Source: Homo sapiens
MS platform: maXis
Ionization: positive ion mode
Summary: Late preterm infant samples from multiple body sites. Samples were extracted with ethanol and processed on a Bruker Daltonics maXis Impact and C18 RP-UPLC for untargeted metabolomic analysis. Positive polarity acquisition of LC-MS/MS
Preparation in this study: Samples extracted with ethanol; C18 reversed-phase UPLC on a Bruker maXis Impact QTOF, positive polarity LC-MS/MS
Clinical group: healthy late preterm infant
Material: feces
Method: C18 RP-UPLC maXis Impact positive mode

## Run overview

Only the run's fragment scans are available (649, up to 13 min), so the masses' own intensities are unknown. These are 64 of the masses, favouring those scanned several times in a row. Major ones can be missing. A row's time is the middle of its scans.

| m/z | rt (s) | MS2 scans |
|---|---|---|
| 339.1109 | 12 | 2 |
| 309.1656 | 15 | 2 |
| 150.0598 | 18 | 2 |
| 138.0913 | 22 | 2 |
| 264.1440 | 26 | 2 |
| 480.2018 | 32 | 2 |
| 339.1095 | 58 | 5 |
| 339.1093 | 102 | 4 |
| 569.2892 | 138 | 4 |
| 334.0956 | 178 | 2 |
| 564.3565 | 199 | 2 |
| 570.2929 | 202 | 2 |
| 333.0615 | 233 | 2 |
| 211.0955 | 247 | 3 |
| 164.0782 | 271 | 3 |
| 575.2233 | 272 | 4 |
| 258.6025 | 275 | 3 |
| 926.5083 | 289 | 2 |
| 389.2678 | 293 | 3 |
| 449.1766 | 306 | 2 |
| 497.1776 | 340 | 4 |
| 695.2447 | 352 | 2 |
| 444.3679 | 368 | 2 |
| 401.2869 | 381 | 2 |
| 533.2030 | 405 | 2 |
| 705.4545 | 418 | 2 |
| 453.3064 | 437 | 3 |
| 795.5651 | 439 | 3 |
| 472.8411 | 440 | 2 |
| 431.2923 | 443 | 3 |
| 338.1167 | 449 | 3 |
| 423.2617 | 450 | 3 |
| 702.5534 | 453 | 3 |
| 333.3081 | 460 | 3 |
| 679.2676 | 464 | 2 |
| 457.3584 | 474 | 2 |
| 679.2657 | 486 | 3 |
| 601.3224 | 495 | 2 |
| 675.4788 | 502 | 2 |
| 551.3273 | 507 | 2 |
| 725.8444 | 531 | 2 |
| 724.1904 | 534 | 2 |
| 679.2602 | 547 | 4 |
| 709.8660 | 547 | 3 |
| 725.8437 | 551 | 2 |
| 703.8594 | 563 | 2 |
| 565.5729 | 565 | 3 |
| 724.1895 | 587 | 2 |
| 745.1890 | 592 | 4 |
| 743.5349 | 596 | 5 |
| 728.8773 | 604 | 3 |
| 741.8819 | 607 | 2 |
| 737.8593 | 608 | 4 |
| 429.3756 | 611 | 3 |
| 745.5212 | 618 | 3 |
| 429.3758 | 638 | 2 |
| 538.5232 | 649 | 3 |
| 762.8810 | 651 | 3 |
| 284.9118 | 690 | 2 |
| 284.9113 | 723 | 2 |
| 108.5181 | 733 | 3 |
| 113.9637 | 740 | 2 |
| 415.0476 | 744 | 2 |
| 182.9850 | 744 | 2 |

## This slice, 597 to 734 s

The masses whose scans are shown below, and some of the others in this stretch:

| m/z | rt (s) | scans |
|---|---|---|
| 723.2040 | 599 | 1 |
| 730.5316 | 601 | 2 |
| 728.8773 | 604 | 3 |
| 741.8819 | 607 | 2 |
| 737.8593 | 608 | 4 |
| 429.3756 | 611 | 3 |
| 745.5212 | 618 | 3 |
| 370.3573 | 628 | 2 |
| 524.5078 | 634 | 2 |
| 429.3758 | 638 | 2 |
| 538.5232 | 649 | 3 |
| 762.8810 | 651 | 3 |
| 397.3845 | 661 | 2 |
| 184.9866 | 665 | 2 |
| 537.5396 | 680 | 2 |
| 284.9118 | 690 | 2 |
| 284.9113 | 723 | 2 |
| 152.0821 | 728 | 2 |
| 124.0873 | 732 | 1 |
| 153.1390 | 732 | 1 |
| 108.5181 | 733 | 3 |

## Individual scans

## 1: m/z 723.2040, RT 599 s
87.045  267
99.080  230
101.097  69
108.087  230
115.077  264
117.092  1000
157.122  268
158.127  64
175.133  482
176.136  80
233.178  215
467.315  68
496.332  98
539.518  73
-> Fragments with one fitting formula: 101.097 C6H13O+, 87.045 C4H7O2+. Formula: undetermined. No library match.

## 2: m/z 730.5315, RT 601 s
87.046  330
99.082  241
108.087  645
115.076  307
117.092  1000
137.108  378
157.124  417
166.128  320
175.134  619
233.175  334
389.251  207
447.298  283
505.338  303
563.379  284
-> Best ion formula, uncertain: C40H77NO8P+. A better scan would help confirm this.

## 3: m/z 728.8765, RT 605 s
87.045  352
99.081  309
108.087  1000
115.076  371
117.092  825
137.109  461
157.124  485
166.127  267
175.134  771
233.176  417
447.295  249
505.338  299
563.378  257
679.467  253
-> Fragments with one fitting formula: 117.092 C6H13O2+, 115.076 C6H11O2+, 99.081 C6H11O+, 87.045 C4H7O2+. Formula: undetermined. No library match.

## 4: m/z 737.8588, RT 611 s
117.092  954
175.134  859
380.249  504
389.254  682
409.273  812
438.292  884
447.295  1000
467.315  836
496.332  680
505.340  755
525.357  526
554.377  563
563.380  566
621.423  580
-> Fragments with one fitting formula: 117.092 C6H13O2+. Formula: undetermined. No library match.

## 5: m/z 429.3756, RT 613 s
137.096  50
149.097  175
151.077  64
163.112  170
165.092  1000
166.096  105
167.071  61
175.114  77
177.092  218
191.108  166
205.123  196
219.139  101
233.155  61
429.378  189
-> Ion formula C29H49O2+; adduct and structure open.
Peaks: 233.155 C15H21O2+; 219.139 C14H19O2+; 205.123 C13H17O2+; 191.108 C12H15O2+; 177.092 C11H13O2+; 165.092 C10H13O2+; 163.112 C11H15O+; 149.097 C10H13O+; 137.096 C9H13O+
Ranked candidates: Cc1c(C)c2c(c(C)c1O)C=CC(C)(CCCC(C)CCCC(C)CCCC(C)C)O2 as [M+H]+ (0.12); Tocopherylquinone, CC1=C(C)C(=O)C(CCC(C)(O)CCCC(C)CCCC(C)CCCC(C)C)=C(C)C1=O as [M+H-H2O]+ (0.09); Cc1c(C)c2c(c(C)c1O)CCC(C)(CCCC(C)CCCC(C)CCCC(C)(C)O)O2 as [M+H-H2O]+ (0.04); 13-hydroxy-alpha-tocopherol, Cc1c(C)c2c(c(C)c1O)CCC(C)(CCCC(C)CCCC(C)CCCC(C)CO)O2 as [M+H-H2O]+ (0.03); none of these (0.72)

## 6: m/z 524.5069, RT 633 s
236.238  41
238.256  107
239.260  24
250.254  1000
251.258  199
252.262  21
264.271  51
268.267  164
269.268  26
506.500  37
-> C33H66NO3+; most likely C33H65NO3 as [M+H]+. No structure assigned.
Peaks: 250.254 C17H32N+; 236.238 C16H30N+

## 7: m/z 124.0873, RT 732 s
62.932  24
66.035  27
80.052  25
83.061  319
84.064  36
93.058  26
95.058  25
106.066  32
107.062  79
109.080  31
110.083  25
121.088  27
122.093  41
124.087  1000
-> Ion formula C6H10N3+; adduct and structure open.
Peaks: 124.087 C6H10N3+ precursor; 107.062 C6H7N2+; 83.061 C4H7N2+; 66.035 C4H4N+

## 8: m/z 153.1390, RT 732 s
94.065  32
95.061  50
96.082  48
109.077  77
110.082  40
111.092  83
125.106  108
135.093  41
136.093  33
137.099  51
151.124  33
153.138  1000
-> Ion formula C9H17N2+; adduct and structure open. Class: Azepanes.
Peaks: 153.138 C9H17N2+ precursor; 125.106 C7H13N2+; 111.092 C6H11N2+; 109.077 C6H9N2+; 95.061 C5H7N2+; 94.065 C6H8N+

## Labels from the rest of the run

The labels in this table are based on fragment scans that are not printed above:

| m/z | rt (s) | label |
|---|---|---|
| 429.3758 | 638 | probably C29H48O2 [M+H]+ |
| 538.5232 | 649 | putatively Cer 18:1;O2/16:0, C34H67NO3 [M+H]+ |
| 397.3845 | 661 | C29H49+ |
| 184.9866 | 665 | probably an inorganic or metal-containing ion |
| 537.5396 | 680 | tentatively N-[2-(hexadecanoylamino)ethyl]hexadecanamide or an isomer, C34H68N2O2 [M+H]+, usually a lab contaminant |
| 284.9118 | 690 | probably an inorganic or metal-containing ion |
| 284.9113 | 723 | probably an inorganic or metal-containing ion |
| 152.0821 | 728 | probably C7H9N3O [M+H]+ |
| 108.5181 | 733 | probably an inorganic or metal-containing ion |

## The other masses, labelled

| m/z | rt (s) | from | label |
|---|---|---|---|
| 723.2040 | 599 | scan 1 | unlabelled |
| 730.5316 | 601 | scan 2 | tentatively C40H77NO8P+ |
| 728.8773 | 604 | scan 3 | unlabelled |
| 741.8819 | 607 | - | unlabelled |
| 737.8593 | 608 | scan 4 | unlabelled |
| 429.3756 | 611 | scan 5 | C29H49O2+ |
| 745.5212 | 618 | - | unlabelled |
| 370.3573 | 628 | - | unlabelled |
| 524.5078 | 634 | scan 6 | probably C33H65NO3 [M+H]+ |
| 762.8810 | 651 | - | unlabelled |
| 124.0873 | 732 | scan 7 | C6H10N3+ |
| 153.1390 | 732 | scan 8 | C9H17N2+ |